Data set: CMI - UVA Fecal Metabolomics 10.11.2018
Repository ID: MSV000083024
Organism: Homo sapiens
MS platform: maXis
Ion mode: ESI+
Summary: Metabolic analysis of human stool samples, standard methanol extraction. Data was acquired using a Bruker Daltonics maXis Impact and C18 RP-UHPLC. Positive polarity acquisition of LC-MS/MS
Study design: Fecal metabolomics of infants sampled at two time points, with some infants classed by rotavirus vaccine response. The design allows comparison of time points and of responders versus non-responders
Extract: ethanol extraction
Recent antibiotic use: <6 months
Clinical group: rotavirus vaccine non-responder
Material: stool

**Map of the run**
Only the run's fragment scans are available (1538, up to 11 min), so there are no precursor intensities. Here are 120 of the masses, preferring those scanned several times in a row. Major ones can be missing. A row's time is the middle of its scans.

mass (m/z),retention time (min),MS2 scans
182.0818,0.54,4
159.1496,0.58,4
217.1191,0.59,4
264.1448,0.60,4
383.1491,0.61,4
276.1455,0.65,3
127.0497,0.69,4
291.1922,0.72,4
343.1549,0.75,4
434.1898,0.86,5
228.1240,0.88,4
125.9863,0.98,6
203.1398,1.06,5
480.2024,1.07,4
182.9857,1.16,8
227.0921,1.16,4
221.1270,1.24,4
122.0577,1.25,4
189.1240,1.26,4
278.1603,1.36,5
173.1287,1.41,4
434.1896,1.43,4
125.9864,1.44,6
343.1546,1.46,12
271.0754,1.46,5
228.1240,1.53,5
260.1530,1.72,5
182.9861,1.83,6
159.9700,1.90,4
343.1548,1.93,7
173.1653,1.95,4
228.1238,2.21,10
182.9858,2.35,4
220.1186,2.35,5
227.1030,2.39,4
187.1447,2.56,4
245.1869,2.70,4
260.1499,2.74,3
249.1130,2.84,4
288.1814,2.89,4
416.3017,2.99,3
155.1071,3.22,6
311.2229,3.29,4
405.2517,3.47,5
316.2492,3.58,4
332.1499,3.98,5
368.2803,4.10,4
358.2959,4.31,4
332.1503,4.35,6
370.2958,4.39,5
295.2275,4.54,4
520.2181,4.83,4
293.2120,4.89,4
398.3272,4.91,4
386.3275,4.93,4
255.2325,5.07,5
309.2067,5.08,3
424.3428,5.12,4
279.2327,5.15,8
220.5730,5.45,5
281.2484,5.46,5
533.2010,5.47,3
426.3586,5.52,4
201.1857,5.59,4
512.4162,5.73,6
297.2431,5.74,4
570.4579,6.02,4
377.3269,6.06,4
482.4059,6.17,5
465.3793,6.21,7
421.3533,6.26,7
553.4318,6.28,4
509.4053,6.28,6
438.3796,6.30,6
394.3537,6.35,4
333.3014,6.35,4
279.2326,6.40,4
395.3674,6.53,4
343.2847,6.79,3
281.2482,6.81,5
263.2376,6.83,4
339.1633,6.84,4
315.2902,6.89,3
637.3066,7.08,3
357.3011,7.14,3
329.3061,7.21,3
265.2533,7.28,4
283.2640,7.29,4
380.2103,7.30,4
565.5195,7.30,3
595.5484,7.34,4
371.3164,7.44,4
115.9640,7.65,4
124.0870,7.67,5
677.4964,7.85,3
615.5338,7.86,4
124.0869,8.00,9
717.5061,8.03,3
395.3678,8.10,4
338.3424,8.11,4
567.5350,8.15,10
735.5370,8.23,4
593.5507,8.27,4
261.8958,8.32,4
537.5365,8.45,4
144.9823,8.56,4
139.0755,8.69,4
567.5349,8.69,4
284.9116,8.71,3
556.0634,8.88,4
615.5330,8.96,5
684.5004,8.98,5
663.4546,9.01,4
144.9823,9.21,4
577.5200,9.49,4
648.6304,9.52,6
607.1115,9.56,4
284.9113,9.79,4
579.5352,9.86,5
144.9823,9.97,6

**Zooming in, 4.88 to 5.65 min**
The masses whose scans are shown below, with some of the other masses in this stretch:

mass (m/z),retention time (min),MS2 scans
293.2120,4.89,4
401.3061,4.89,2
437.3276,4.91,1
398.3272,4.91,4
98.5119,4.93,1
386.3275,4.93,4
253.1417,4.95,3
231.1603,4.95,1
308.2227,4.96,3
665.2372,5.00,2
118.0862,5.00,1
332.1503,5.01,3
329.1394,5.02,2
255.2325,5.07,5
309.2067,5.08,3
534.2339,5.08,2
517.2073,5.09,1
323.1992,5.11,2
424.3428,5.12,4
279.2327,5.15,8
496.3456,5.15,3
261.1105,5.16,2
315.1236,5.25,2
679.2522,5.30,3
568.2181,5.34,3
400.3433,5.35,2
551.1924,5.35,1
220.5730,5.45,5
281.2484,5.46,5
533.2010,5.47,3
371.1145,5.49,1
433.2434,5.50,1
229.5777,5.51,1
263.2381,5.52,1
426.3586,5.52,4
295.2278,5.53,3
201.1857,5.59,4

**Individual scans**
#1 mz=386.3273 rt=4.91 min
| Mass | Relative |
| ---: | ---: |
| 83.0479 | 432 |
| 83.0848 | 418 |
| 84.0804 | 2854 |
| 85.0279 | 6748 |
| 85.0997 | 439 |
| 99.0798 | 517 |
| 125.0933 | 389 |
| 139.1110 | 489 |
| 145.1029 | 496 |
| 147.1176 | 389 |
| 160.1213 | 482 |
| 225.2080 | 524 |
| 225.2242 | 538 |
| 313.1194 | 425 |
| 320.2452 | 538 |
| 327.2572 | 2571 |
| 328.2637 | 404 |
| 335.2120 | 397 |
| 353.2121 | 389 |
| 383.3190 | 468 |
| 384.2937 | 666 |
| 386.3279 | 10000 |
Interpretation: Ion formula C22H44NO4+; adduct and structure open.
Peak assignments:
- 83.0848 = C6H11+
- 84.0804 = C5H10N+
- 85.0279 = C4H5O2+
- 99.0798 = C6H11O+
- 139.1110 = C9H15O+
- 147.1176 = C11H15+
- 386.3279 = C22H44NO4+ (precursor)

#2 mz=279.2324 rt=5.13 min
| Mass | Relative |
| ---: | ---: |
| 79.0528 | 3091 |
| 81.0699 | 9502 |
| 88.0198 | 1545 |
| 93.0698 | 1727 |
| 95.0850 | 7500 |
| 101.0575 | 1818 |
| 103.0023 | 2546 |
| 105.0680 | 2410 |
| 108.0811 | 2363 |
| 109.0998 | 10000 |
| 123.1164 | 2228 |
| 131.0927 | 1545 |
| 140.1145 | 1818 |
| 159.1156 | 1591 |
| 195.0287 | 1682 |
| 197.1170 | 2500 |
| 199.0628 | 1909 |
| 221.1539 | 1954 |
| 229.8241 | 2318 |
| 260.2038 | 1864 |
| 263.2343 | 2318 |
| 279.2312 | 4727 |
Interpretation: Ion formula C18H31O2+; adduct and structure open. Some main peaks are unassigned, so the spectrum may be mixed.

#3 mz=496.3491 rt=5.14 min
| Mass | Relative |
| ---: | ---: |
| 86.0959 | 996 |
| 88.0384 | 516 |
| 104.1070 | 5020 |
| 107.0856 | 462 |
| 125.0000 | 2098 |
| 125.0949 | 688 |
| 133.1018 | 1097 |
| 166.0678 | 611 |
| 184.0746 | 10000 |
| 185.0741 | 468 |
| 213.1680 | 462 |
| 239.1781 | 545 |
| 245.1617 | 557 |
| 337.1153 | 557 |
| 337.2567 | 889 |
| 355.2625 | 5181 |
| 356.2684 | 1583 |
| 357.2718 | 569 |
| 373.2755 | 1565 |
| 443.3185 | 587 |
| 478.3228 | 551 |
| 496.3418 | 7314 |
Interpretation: Small ions: 133.1018 C10H13+, 104.1070 C5H14NO+, 86.0959 C5H12N+. Often a marker: 104.1070 (choline); isomers are possible.

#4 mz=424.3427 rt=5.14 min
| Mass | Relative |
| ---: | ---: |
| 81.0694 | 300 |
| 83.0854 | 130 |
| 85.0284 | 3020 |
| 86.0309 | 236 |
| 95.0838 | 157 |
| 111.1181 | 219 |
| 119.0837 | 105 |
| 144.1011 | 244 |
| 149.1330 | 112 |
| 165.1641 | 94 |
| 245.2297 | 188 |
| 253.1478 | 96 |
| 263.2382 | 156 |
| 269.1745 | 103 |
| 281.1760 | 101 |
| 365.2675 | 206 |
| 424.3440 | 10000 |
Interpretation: Level 3: CAR 18:2 | C25H45NO4 | [M+H]+.
Peak assignments:
- 81.0694 = C6H9+
- 83.0854 = C6H11+
- 85.0284 = C4H5O2+
- 263.2382 = C18H31O+
- 424.3440 = C25H46NO4+ (precursor)

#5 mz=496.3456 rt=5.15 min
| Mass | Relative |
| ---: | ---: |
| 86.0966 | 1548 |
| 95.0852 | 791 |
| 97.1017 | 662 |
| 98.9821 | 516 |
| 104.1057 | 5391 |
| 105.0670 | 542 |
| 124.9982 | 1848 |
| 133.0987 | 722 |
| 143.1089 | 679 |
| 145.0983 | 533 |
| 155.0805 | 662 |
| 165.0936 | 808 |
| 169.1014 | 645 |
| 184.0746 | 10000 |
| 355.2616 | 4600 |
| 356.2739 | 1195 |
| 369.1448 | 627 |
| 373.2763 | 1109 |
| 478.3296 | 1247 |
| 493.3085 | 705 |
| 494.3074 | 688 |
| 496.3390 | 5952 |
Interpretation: Small ions: 169.1014 C13H13+, 97.1017 C7H13+, 95.0852 C7H11+, 86.0966 C5H12N+.

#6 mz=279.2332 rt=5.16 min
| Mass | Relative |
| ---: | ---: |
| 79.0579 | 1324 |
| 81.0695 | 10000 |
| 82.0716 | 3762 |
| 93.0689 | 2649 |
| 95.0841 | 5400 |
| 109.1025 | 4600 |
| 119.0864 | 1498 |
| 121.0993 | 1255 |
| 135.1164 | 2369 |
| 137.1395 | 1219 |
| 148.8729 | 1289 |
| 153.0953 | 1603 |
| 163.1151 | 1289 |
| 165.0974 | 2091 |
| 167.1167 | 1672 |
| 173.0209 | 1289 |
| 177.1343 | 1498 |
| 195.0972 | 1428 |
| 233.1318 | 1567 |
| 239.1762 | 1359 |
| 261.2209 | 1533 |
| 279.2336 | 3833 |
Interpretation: Ion formula C18H31O2+; adduct and structure open.

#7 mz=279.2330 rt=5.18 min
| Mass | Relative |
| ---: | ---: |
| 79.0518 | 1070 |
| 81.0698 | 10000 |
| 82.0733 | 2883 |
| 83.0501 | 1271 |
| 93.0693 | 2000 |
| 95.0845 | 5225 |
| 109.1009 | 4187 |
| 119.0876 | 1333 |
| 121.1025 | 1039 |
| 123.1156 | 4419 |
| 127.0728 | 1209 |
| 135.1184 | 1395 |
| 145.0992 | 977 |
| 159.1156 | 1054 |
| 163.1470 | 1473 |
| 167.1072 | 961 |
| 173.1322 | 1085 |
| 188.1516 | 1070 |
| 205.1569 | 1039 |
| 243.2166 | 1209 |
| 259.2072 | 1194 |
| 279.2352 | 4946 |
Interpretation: Ion formula C18H31O2+; adduct and structure open. This scan alone may not settle the call.

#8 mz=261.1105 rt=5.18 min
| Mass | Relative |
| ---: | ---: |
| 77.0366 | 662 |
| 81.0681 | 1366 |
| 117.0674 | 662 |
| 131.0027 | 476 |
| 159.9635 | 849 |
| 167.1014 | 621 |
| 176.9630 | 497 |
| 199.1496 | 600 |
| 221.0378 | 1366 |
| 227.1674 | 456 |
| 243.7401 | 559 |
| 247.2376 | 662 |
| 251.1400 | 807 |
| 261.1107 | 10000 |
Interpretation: Best ion formula, uncertain: C13H18NaO4+. This scan alone may not settle the call.

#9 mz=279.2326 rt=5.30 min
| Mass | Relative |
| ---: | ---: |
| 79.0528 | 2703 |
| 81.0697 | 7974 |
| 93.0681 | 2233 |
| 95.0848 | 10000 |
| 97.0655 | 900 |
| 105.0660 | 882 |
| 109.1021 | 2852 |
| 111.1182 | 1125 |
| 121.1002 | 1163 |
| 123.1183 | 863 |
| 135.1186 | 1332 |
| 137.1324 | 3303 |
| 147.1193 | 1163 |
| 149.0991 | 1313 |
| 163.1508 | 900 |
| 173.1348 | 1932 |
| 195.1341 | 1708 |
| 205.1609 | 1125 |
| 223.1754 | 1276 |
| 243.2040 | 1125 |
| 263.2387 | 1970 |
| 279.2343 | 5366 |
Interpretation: Small ions: 137.1324 C10H17+, 109.1021 C8H13+, 97.0655 C6H9O+, 81.0697 C6H9+.

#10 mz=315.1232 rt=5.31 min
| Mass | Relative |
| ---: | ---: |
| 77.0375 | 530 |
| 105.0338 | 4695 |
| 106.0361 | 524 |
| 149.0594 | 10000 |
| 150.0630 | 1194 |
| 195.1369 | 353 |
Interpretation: Tentatively Diethylene glycol dibenzoate, O=C(OCCOCCOC(=O)c1ccccc1)c1ccccc1 (C18H18O5, [M+H]+). This scan alone may not settle the call.
Chance of each structure for C18H18O5 [M+H]+:
- 68% Diethylene glycol dibenzoate, O=C(OCCOCCOC(=O)c1ccccc1)c1ccccc1
- 32% other
Peak assignments:
- 105.0338 = C7H5O+
- 149.0594 = C9H9O2+

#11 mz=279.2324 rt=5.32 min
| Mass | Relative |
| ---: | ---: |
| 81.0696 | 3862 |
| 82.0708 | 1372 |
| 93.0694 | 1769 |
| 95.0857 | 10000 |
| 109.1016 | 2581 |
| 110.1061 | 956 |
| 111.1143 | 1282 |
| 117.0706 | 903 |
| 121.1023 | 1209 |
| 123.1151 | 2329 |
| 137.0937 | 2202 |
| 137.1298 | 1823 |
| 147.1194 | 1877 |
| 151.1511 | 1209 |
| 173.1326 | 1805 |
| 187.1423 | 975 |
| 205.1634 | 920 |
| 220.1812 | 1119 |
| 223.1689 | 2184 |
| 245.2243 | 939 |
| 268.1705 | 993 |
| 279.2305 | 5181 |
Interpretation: Precursor loses C4H8 to 223.1689. Small ions: 109.1016 C8H13+, 95.0857 C7H11+, 93.0694 C7H9+, 81.0696 C6H9+. Ranked ion formulas (unconfirmed): C18H31O2+, score 0.39.

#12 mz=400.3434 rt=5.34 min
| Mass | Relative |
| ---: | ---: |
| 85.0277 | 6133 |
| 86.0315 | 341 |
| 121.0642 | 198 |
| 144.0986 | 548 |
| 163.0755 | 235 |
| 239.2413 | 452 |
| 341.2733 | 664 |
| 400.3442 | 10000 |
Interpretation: Ion formula C23H46NO4+; adduct and structure open. Class: Fatty Acyls. This scan alone may not settle the call.
Peak assignments:
- 85.0277 = C4H5O2+
- 400.3442 = C23H46NO4+ (precursor)

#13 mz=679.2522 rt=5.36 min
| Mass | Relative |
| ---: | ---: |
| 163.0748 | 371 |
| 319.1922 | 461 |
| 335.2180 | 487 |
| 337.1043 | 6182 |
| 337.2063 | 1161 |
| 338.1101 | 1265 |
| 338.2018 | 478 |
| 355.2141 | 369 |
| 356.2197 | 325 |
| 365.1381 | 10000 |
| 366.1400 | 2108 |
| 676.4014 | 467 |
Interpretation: Ranked ion formulas (unconfirmed): C27H43N4O14S+, score 0.18.

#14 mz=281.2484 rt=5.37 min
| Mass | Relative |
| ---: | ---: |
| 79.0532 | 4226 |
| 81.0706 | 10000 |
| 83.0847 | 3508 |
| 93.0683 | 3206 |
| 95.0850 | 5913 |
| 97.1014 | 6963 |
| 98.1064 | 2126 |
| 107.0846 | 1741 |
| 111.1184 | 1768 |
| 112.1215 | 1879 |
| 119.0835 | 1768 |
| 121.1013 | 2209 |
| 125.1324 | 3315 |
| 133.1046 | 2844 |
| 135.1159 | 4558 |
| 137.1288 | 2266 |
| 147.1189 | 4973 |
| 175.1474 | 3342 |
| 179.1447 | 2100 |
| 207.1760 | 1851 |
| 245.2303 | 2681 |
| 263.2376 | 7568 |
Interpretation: Ion formula C18H33O2+; adduct and structure open.

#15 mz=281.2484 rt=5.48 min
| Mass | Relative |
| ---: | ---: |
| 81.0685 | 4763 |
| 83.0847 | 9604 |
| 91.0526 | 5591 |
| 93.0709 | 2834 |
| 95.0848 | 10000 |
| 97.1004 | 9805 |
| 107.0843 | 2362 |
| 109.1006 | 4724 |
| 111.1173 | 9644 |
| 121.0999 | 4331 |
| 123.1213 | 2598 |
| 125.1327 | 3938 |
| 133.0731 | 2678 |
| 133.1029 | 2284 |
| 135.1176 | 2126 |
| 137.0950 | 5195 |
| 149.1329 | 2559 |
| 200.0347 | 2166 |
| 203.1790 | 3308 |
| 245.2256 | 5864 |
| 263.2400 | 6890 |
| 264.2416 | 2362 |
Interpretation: Ion formula C18H33O2+; adduct and structure open. This scan alone may not settle the call.

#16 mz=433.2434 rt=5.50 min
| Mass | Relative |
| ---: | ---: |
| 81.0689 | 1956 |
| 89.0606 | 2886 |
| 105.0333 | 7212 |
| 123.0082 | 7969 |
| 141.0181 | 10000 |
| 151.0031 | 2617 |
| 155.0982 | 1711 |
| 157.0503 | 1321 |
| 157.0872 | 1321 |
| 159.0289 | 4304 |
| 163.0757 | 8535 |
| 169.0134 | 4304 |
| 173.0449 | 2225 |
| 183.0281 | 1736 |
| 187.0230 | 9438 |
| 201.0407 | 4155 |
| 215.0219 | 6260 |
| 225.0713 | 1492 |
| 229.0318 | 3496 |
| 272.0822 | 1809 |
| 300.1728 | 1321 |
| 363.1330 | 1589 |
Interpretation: No confident match or formula.

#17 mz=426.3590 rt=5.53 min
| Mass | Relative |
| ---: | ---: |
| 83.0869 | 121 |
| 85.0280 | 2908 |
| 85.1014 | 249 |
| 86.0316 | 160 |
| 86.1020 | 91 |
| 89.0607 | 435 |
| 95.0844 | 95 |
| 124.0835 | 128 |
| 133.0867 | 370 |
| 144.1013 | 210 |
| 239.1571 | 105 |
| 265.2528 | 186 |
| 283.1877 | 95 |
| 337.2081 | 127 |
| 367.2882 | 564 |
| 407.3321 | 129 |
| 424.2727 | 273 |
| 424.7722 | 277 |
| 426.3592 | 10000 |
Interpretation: Ion formula C25H48NO4+; adduct and structure open. This scan alone may not settle the call.
Peak assignments:
- 85.0280 = C4H5O2+
- 85.1014 = C6H13+
- 144.1013 = C7H14NO2+
- 265.2528 = C18H33O+
- 426.3592 = C25H48NO4+ (precursor)

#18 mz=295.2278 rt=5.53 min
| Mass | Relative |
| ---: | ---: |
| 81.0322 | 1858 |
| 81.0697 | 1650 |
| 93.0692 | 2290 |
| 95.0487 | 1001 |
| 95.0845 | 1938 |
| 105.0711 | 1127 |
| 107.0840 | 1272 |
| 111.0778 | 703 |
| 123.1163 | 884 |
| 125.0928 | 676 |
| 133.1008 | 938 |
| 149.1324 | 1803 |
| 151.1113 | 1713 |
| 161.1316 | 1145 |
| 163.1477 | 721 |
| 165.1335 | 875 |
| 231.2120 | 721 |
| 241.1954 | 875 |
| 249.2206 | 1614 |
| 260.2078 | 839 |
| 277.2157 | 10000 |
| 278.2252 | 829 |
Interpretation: Tentatively the lipid FA 18:3;O (C18H30O3, [M+H]+).
Peak assignments:
- 81.0697 = C6H9+
- 93.0692 = C7H9+
- 95.0487 = C6H7O+
- 105.0711 = C8H9+
- 123.1163 = C9H15+
- 133.1008 = C10H13+
- 149.1324 = C11H17+
- 151.1113 = C10H15O+
- 163.1477 = C12H19+
- 231.2120 = C17H27+ loss of CH2O2 + H2O
- 241.1954 = C18H25+ loss of 3 H2O
- 249.2206 = C17H29O+ loss of CH2O2
- 277.2157 = C18H29O2+ loss of H2O

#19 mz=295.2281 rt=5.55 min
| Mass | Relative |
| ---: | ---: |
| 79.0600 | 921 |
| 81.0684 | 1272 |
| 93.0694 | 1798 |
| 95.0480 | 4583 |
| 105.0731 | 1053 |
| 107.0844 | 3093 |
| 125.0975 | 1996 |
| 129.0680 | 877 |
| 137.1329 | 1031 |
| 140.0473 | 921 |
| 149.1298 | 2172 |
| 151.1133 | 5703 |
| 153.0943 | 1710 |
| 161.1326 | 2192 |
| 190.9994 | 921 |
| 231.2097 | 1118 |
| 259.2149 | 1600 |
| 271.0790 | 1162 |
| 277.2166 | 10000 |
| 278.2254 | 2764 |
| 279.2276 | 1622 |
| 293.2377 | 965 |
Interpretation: Ion formula C18H31O3+; adduct and structure open.

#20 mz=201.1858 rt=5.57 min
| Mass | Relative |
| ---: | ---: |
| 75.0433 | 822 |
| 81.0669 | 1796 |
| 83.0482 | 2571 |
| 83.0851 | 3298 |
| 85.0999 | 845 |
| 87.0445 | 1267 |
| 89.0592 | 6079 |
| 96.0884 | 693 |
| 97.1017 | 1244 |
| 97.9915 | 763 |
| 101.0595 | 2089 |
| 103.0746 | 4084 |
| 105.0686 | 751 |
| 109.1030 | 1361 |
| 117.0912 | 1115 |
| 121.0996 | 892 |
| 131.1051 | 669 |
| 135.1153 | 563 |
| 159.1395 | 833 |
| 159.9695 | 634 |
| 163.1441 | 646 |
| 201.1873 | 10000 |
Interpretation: Precursor loses C3H6 to 159.1395. Small ions: 117.0912 C6H13O2+, 97.1017 C7H13+, 89.0592 C4H9O2+, 87.0445 C4H7O2+, 83.0851 C6H11+. Often a marker: 89.0592 (polyethylene glycol unit); isomers are possible.

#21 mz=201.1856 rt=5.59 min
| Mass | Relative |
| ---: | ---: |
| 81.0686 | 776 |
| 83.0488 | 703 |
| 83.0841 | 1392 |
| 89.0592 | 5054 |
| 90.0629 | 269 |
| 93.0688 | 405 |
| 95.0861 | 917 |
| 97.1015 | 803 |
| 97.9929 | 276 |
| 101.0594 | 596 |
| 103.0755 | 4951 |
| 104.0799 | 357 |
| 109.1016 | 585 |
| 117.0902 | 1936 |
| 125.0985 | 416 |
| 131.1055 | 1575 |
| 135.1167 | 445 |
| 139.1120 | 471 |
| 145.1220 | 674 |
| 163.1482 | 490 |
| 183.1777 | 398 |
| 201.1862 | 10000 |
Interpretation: Likely formula C12H24O2 ([M+H]+, ion C12H25O2+). Class: Fatty Acyls.
Peak assignments:
- 83.0488 = C5H7O+
- 95.0861 = C7H11+
- 97.1015 = C7H13+
- 101.0594 = C5H9O2+
- 103.0755 = C5H11O2+ loss of C7H14
- 109.1016 = C8H13+
- 117.0902 = C6H13O2+ loss of C6H12
- 135.1167 = C10H15+
- 139.1120 = C9H15O+
- 145.1220 = C8H17O2+ loss of C4H8
- 201.1862 = C12H25O2+ (precursor)

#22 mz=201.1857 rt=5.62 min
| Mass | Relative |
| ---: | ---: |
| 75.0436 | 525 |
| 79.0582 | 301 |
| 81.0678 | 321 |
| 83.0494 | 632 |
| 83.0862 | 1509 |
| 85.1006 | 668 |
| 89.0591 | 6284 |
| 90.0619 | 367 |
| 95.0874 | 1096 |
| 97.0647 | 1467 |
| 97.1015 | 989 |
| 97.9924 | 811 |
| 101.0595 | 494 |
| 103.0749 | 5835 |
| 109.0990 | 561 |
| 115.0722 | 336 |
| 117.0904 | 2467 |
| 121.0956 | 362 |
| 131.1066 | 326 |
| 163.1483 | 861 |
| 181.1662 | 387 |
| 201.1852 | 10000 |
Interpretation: Likely formula C12H24O2 ([M+H]+, ion C12H25O2+).
Peak assignments:
- 75.0436 = C3H7O2+
- 83.0494 = C5H7O+
- 83.0862 = C6H11+
- 85.1006 = C6H13+
- 97.0647 = C6H9O+
- 97.1015 = C7H13+
- 101.0595 = C5H9O2+
- 103.0749 = C5H11O2+ loss of C7H14
- 117.0904 = C6H13O2+ loss of C6H12
- 131.1066 = C7H15O2+ loss of C5H10
- 201.1852 = C12H25O2+ (precursor)

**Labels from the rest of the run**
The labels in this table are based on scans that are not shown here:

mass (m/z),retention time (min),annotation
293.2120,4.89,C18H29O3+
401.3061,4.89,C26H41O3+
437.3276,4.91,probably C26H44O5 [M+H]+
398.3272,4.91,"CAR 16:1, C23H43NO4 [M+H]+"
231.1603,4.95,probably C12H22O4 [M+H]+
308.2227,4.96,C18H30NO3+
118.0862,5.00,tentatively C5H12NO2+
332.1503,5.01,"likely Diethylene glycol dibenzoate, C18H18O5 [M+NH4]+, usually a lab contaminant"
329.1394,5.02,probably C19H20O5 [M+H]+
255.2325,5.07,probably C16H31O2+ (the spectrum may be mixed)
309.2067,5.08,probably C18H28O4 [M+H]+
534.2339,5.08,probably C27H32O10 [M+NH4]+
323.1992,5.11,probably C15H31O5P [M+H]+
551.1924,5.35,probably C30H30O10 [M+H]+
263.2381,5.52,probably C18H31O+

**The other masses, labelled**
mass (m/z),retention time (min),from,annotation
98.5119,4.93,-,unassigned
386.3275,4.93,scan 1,C22H44NO4+
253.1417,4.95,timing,probably [M+Na]+ of the molecule that gives 231.1603 (C12H22O4)
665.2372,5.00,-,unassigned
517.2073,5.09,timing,probably [M+H]+ of the molecule that gives 534.2339 (C27H32O10)
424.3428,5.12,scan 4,"CAR 18:2, C25H45NO4 [M+H]+"
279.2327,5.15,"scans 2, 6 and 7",probably C18H31O2+ (the spectrum may be mixed)
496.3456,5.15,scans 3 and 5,unassigned
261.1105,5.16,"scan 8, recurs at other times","tentatively C13H18NaO4+ (perhaps background, or a peak's tail)"
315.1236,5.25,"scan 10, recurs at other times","tentatively Diethylene glycol dibenzoate, C18H18O5 [M+H]+, usually a lab contaminant (perhaps background, or a peak's tail)"
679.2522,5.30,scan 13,unassigned
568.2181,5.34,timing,probably [M+NH4]+ of the molecule that gives 551.1924 (C30H30O10)
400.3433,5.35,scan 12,probably C23H46NO4+
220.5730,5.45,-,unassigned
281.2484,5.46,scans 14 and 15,probably C18H33O2+
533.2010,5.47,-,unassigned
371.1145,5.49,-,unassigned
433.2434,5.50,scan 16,unassigned
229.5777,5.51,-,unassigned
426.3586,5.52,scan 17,probably C25H48NO4+
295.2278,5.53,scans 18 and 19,"tentatively FA 18:3;O, C18H30O3 [M+H]+"
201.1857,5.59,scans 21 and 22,probably C12H24O2 [M+H]+

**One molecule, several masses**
- At 4.95 min, 2 masses probably come from one molecule, C12H22O4: 231.1603 [M+H]+ and 253.1417 [M+Na]+.
- At 5.08 min, 2 masses probably come from one molecule, C27H32O10: 534.2339 [M+NH4]+ and 517.2073 [M+H]+.
- At 5.35 min, 2 masses probably come from one molecule, C30H30O10: 551.1924 [M+H]+ and 568.2181 [M+NH4]+.